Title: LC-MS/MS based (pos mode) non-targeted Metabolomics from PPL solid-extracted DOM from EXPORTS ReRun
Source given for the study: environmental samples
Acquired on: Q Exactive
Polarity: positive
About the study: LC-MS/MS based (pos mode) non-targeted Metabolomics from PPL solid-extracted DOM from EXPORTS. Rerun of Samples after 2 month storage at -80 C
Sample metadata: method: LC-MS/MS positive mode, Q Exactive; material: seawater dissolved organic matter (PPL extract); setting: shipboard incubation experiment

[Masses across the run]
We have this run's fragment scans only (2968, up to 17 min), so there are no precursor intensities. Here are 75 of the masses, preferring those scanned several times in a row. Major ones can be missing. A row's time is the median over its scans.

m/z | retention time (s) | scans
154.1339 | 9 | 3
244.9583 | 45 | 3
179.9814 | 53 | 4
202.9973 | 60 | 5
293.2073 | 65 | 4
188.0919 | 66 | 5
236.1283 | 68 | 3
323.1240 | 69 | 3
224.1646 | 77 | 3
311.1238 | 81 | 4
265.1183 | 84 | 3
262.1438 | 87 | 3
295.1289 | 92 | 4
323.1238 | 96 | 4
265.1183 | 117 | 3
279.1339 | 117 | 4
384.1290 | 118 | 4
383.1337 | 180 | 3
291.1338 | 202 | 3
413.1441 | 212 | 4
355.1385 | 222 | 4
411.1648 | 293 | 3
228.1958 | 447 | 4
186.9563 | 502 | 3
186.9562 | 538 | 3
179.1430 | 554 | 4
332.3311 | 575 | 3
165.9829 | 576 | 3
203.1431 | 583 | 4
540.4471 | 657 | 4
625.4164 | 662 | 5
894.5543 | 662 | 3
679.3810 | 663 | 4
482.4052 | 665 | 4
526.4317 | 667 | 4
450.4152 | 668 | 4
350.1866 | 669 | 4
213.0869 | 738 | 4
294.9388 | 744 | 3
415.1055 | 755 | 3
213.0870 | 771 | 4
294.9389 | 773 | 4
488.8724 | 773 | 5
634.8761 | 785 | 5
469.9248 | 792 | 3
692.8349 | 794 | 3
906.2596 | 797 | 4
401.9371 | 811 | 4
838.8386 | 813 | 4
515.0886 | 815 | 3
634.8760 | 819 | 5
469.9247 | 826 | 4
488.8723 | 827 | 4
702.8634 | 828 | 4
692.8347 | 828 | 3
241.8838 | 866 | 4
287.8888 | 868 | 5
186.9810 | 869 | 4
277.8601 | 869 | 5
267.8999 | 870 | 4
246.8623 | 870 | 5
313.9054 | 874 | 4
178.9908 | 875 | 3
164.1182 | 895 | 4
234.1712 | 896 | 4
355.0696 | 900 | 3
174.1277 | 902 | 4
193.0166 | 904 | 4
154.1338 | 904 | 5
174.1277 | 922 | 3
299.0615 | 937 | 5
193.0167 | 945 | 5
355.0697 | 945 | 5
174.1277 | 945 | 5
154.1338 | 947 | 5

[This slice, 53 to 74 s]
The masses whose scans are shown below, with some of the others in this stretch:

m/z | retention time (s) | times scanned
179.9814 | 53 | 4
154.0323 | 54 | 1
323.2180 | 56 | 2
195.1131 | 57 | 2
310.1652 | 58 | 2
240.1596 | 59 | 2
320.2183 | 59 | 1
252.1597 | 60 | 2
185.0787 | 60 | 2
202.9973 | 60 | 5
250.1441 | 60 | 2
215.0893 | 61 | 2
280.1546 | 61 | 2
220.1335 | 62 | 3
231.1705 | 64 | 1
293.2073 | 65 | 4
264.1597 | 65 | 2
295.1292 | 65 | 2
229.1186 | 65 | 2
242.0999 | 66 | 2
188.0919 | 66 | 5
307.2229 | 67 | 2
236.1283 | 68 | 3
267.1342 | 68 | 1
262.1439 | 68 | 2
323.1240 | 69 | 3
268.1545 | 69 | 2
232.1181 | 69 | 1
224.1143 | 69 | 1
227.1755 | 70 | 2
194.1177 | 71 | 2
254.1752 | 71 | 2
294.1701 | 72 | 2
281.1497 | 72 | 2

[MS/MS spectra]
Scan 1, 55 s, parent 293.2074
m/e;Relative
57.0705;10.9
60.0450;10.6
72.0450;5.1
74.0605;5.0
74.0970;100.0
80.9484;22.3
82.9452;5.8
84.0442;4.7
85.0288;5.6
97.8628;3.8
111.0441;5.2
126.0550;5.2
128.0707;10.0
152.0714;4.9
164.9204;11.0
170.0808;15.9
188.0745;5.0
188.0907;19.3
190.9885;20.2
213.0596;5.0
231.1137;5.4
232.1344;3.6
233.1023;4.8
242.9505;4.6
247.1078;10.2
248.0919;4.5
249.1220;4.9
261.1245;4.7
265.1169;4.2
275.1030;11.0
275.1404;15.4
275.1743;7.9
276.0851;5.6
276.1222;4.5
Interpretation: By mass alone: 85.0288 C4H5O2+, 74.0970 C4H12N+, 74.0605 C3H8NO+, 72.0450 C3H6NO+, 60.0450 C2H6NO+, 57.0705 C4H9+. Tentative formulas, best first: C13H29N2O5+, score 0.11.

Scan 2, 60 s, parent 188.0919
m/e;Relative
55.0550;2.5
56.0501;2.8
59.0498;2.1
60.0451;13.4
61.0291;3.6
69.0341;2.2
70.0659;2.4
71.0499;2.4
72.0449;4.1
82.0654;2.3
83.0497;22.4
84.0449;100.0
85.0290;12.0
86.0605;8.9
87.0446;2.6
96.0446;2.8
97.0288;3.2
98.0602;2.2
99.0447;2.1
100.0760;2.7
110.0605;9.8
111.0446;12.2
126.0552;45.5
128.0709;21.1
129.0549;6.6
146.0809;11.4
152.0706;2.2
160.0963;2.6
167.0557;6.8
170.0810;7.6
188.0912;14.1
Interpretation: The ion is C8H14NO4+. Class: Organooxygen compounds.
Assigned peaks: 188.0912 C8H14NO4+ precursor; 170.0810 C8H12NO3+ (H2O lost); 146.0809 C6H12NO3+ (C2H2O lost); 129.0549 C6H9O3+ (C2H5NO lost); 128.0709 C6H10NO2+ (C2H4O2 lost); 126.0552 C6H8NO2+ (C2H6O2 lost); 111.0446 C6H7O2+ (C2H7NO2 lost); 110.0605 C6H8NO+ (C2H6O3 lost); 86.0605 C4H8NO+; 85.0290 C4H5O2+; 84.0449 C4H6NO+; 83.0497 C5H7O+; 72.0449 C3H6NO+; 60.0451 C2H6NO+

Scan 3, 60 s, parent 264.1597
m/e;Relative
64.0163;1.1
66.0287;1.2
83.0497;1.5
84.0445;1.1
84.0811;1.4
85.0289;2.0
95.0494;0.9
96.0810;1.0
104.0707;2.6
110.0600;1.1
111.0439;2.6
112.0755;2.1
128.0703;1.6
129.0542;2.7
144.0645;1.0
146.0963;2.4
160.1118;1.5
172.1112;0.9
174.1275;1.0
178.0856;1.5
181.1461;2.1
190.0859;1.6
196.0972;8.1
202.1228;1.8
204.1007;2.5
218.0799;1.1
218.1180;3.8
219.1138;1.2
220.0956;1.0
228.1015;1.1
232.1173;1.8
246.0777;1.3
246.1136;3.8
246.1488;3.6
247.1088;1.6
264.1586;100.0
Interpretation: Ion formula probably C15H22NO3+.
Assigned peaks: 264.1586 C15H22NO3+ precursor; 246.1488 C15H20NO2+ (H2O lost); 218.1180 C13H16NO2+ (C2H6O lost); 202.1228 C13H16NO+ (C2H6O2 lost); 196.0972 C10H14NO3+ (C5H8 lost); 190.0859 C11H12NO2+ (C4H10O lost); 174.1275 C12H16N+ (C3H6O3 lost); 160.1118 C11H14N+; 146.0963 C10H12N+; 129.0542 C6H9O3+; 128.0703 C6H10NO2+; 112.0755 C6H10NO+; 111.0439 C6H7O2+; 110.0600 C6H8NO+; 104.0707 C4H10NO2+; 96.0810 C6H10N+; 95.0494 C6H7O+; 85.0289 C4H5O2+; 84.0811 C5H10N+; 84.0445 C4H6NO+; 83.0497 C5H7O+

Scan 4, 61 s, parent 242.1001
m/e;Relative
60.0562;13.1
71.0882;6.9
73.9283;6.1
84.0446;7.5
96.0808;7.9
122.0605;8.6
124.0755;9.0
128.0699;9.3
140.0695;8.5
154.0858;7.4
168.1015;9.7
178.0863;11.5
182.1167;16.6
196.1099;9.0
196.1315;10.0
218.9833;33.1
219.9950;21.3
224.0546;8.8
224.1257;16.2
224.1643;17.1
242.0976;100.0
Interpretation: By mass alone: 96.0808 C6H10N+, 84.0446 C4H6NO+.

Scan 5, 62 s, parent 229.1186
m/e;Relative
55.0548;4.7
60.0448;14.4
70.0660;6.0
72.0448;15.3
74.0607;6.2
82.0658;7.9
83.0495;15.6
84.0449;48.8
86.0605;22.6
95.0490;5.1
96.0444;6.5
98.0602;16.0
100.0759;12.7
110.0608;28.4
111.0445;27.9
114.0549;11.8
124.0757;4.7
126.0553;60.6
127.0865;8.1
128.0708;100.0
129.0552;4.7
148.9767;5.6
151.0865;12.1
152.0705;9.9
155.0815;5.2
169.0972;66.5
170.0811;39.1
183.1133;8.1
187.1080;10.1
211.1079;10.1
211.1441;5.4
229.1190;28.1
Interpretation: The ion is C10H17N2O4+.
Assigned peaks: 229.1190 C10H17N2O4+ precursor; 211.1079 C10H15N2O3+ (H2O lost); 187.1080 C8H15N2O3+ (C2H2O lost); 183.1133 C9H15N2O2+ (CH2O2 lost); 170.0811 C8H12NO3+ (C2H5NO lost); 169.0972 C8H13N2O2+ (C2H4O2 lost); 155.0815 C7H11N2O2+ (C3H6O2 lost); 152.0705 C8H10NO2+ (C2H7NO2 lost); 151.0865 C8H11N2O+ (C2H6O3 lost); 129.0552 C6H9O3+; 128.0708 C6H10NO2+; 127.0865 C6H11N2O+; 126.0553 C6H8NO2+; 124.0757 C7H10NO+; 114.0549 C5H8NO2+; 111.0445 C6H7O2+; 110.0608 C6H8NO+; 100.0759 C5H10NO+; 98.0602 C5H8NO+; 96.0444 C5H6NO+; 95.0490 C6H7O+; 86.0605 C4H8NO+; 84.0449 C4H6NO+; 83.0495 C5H7O+; 82.0658 C5H8N+; 74.0607 C3H8NO+; 72.0448 C3H6NO+; 70.0660 C4H8N+; 60.0448 C2H6NO+; 55.0548 C4H7+

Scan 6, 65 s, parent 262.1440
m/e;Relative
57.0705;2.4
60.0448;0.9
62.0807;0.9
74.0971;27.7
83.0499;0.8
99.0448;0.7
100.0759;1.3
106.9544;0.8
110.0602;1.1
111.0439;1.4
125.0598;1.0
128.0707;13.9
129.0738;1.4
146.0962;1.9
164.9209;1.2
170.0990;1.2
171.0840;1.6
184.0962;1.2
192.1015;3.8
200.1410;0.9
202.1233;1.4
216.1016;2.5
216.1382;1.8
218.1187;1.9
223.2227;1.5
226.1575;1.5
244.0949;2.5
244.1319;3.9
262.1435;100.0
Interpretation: The ion is C15H20NO3+.
Assigned peaks: 262.1435 C15H20NO3+ precursor; 218.1187 C13H16NO2+ (C2H4O lost); 216.1382 C14H18NO+ (CH2O2 lost); 216.1016 C13H14NO2+ (C2H6O lost); 202.1233 C13H16NO+ (C2H4O2 lost); 192.1015 C11H14NO2+ (C4H6O lost); 146.0962 C10H12N+; 128.0707 C6H10NO2+; 111.0439 C6H7O2+; 110.0602 C6H8NO+; 100.0759 C5H10NO+; 74.0971 C4H12N+; 57.0705 C4H9+

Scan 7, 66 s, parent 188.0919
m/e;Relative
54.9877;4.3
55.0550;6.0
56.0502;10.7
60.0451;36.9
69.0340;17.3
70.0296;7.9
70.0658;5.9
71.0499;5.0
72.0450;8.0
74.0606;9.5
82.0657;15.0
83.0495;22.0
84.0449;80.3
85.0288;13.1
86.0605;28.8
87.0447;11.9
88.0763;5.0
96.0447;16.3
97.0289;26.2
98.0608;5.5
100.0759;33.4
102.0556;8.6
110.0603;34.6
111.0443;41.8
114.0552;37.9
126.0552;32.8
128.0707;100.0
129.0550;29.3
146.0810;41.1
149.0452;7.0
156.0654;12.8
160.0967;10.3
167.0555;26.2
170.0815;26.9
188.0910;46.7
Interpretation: The ion is C8H14NO4+. Class: Organooxygen compounds.
Assigned peaks: 188.0910 C8H14NO4+ precursor; 170.0815 C8H12NO3+ (H2O lost); 160.0967 C7H14NO3+ (CO lost); 156.0654 C7H10NO3+ (CH4O lost); 146.0810 C6H12NO3+ (C2H2O lost); 129.0550 C6H9O3+ (C2H5NO lost); 128.0707 C6H10NO2+ (C2H4O2 lost); 126.0552 C6H8NO2+ (C2H6O2 lost); 114.0552 C5H8NO2+ (C3H6O2 lost); 111.0443 C6H7O2+ (C2H7NO2 lost); 110.0603 C6H8NO+ (C2H6O3 lost); 102.0556 C4H8NO2+ (C4H6O2 lost); 100.0759 C5H10NO+ (C3H4O3 lost); 98.0608 C5H8NO+ (C3H6O3 lost); 97.0289 C5H5O2+ (C3H9NO2 lost); 96.0447 C5H6NO+ (C3H8O3 lost); 88.0763 C4H10NO+; 87.0447 C4H7O2+; 86.0605 C4H8NO+; 85.0288 C4H5O2+; 84.0449 C4H6NO+; 83.0495 C5H7O+; 82.0657 C5H8N+; 74.0606 C3H8NO+; 72.0450 C3H6NO+; 71.0499 C4H7O+; 70.0658 C4H8N+; 70.0296 C3H4NO+; 69.0340 C4H5O+; 60.0451 C2H6NO+; 56.0502 C3H6N+; 55.0550 C4H7+

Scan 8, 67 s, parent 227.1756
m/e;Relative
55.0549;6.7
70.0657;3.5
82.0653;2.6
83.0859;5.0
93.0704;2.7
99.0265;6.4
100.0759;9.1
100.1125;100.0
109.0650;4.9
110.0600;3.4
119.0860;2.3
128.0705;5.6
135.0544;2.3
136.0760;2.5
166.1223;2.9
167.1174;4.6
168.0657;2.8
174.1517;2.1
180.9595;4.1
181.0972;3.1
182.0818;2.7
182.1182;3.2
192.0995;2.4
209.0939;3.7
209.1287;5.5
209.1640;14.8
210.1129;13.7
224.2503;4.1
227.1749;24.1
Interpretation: The ion is C12H23N2O2+.
Assigned peaks: 227.1749 C12H23N2O2+ precursor; 167.1174 C9H15N2O+ (C3H8O lost); 128.0705 C6H10NO2+ (C6H13N lost); 109.0650 C7H9O+; 100.1125 C6H14N+; 100.0759 C5H10NO+; 83.0859 C6H11+; 55.0549 C4H7+

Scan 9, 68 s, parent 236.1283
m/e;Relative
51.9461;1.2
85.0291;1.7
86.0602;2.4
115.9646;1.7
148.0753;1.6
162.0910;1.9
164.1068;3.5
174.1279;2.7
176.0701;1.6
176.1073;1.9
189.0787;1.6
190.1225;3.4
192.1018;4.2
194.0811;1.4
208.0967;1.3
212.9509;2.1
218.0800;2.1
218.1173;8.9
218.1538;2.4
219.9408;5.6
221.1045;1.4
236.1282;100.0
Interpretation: The ion is C13H18NO3+.
Assigned peaks: 236.1282 C13H18NO3+ precursor; 221.1045 C12H15NO3+•; 218.1173 C13H16NO2+ (H2O lost); 208.0967 C11H14NO3+ (C2H4 lost); 194.0811 C10H12NO3+ (C3H6 lost); 192.1018 C11H14NO2+ (C2H4O lost); 190.1225 C12H16NO+ (CH2O2 lost); 189.0787 C11H11NO2+•; 176.1073 C11H14NO+ (C2H4O2 lost); 176.0701 C10H10NO2+ (C3H8O lost); 174.1279 C12H16N+ (CH2O3 lost); 164.1068 C10H14NO+ (C3H4O2 lost); 162.0910 C10H12NO+ (C3H6O2 lost); 148.0753 C9H10NO+ (C4H8O2 lost); 86.0602 C4H8NO+; 85.0291 C4H5O2+

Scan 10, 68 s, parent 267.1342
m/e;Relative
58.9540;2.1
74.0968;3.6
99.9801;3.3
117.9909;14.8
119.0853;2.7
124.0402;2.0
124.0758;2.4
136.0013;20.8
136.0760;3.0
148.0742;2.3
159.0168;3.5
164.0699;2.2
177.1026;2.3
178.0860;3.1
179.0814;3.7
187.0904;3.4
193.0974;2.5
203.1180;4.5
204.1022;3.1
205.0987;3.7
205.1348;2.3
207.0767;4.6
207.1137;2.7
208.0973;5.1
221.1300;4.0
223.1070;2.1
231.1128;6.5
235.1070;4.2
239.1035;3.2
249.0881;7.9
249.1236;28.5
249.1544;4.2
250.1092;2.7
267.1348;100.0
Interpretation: Likely formula C13H18N2O4 ([M+H]+, ion C13H19N2O4+). This scan alone may not settle the call.
Possible structures for C13H18N2O4 [M+H]+ (probability): 0.10 COc1cc(OC)nc(C2CCCCC2C(=O)O)n1; 0.90 other
Assigned peaks: 267.1348 C13H19N2O4+ precursor; 249.1236 C13H17N2O3+ (H2O lost); 239.1035 C11H15N2O4+ (C2H4 lost); 231.1128 C13H15N2O2+ (2 H2O lost); 221.1300 C12H17N2O2+ (CH2O2 lost); 208.0973 C11H14NO3+ (C2H5NO lost); 207.1137 C11H15N2O2+ (C2H4O2 lost); 207.0767 C10H11N2O3+ (C3H8O lost); 205.1348 C12H17N2O+ (CH2O3 lost); 204.1022 C12H14NO2+ (CH5NO2 lost); 203.1180 C12H15N2O+ (CH2O2 + H2O lost); 193.0974 C10H13N2O2+ (C3H6O2 lost); 179.0814 C9H11N2O2+ (C4H8O2 lost); 178.0860 C10H12NO2+ (C3H7NO2 lost); 177.1026 C10H13N2O+ (C3H6O3 lost); 136.0760 C8H10NO+; 124.0758 C7H10NO+; 124.0402 C6H6NO2+; 119.0853 C9H11+; 99.9801 C3O4+•; 74.0968 C4H12N+

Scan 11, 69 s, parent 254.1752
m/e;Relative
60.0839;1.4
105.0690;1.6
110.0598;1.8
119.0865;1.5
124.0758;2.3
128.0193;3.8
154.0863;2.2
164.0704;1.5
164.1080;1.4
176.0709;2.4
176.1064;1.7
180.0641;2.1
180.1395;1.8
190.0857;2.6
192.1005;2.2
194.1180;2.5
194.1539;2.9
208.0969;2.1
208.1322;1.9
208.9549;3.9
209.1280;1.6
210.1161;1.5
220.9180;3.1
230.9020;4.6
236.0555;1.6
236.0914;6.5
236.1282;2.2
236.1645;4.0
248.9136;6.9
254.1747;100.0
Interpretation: The ion is C14H24NO3+. This scan alone may not settle the call.

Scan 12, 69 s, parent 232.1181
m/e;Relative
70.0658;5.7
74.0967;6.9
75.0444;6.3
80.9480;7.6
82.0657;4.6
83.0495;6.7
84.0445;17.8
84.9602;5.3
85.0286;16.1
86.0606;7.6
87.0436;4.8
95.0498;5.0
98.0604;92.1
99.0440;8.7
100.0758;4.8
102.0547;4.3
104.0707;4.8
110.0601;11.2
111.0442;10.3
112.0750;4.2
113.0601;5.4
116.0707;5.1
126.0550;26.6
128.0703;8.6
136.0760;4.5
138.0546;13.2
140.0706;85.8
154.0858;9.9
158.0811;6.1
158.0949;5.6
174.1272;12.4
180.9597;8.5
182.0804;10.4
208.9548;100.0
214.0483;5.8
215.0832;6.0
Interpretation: Ion formula probably C10H18NO5+.
Assigned peaks: 158.0811 C7H12NO3+ (C3H6O2 lost); 154.0858 C8H12NO2+ (C2H6O3 lost); 140.0706 C7H10NO2+ (C3H8O3 lost); 138.0546 C7H8NO2+; 136.0760 C8H10NO+; 128.0703 C6H10NO2+; 126.0550 C6H8NO2+; 116.0707 C5H10NO2+; 113.0601 C6H9O2+; 111.0442 C6H7O2+; 110.0601 C6H8NO+; 104.0707 C4H10NO2+; 102.0547 C4H8NO2+; 100.0758 C5H10NO+; 99.0440 C5H7O2+; 98.0604 C5H8NO+; 95.0498 C6H7O+; 87.0436 C4H7O2+; 86.0606 C4H8NO+; 85.0286 C4H5O2+; 84.0445 C4H6NO+; 83.0495 C5H7O+; 82.0657 C5H8N+; 75.0444 C3H7O2+; 74.0967 C4H12N+; 70.0658 C4H8N+

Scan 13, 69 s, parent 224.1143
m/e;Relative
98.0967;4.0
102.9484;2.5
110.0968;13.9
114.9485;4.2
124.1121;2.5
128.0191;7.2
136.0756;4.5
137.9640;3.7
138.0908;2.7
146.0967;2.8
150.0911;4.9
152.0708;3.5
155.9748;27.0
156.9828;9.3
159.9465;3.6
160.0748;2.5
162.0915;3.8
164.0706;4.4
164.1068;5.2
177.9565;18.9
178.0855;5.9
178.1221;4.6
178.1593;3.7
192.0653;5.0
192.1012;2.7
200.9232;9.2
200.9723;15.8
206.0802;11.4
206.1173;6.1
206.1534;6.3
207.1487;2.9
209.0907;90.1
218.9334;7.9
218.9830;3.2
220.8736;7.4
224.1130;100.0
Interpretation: Unknown.

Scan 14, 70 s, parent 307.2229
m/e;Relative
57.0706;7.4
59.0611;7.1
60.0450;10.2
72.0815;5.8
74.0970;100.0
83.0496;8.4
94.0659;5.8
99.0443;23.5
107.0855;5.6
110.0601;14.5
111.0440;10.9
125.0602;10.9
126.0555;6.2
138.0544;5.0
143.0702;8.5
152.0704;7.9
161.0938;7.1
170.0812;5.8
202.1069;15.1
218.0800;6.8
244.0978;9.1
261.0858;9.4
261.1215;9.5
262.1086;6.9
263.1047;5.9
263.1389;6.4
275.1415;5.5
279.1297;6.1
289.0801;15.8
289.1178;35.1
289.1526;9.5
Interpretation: By mass alone: 143.0702 C7H11O3+, 107.0855 C8H11+, 99.0443 C5H7O2+, 83.0496 C5H7O+, 74.0970 C4H12N+, 60.0450 C2H6NO+.

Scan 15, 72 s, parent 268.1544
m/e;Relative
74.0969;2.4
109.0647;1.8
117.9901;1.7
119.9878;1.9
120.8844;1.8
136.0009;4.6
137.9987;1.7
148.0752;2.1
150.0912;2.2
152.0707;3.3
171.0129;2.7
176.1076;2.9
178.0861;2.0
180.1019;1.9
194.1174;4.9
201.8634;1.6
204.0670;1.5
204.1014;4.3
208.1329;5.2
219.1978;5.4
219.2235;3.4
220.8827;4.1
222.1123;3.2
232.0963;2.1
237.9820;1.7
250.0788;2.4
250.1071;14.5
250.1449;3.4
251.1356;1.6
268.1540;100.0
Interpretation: The ion is C14H22NO4+. This scan alone may not settle the call.

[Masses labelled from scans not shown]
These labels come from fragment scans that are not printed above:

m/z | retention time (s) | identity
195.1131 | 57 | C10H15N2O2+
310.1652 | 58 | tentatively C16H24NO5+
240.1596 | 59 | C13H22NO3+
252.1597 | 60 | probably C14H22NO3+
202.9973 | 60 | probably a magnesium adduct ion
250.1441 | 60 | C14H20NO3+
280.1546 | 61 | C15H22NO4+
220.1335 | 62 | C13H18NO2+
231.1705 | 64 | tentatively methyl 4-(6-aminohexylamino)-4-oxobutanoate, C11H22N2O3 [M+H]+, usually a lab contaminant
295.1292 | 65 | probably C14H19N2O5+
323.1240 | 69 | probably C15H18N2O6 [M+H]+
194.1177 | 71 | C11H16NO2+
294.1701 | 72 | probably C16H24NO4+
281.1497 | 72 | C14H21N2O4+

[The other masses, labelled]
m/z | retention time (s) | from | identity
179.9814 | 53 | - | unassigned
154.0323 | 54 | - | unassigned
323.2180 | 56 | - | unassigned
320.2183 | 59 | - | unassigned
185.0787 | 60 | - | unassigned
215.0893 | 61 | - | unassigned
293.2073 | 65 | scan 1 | unassigned
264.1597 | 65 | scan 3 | tentatively C15H22NO3+
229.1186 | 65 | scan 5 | C10H17N2O4+
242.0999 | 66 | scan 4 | unassigned
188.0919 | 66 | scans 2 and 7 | C8H14NO4+
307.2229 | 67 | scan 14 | unassigned
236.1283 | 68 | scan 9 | C13H18NO3+
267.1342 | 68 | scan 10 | probably C13H18N2O4 [M+H]+
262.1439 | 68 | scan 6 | C15H20NO3+
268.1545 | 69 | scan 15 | probably C14H22NO4+
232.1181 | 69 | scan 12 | tentatively C10H18NO5+
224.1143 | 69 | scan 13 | unassigned
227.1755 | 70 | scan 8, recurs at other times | C12H23N2O2+ (perhaps background, or a peak's tail)
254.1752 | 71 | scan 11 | probably C14H24NO3+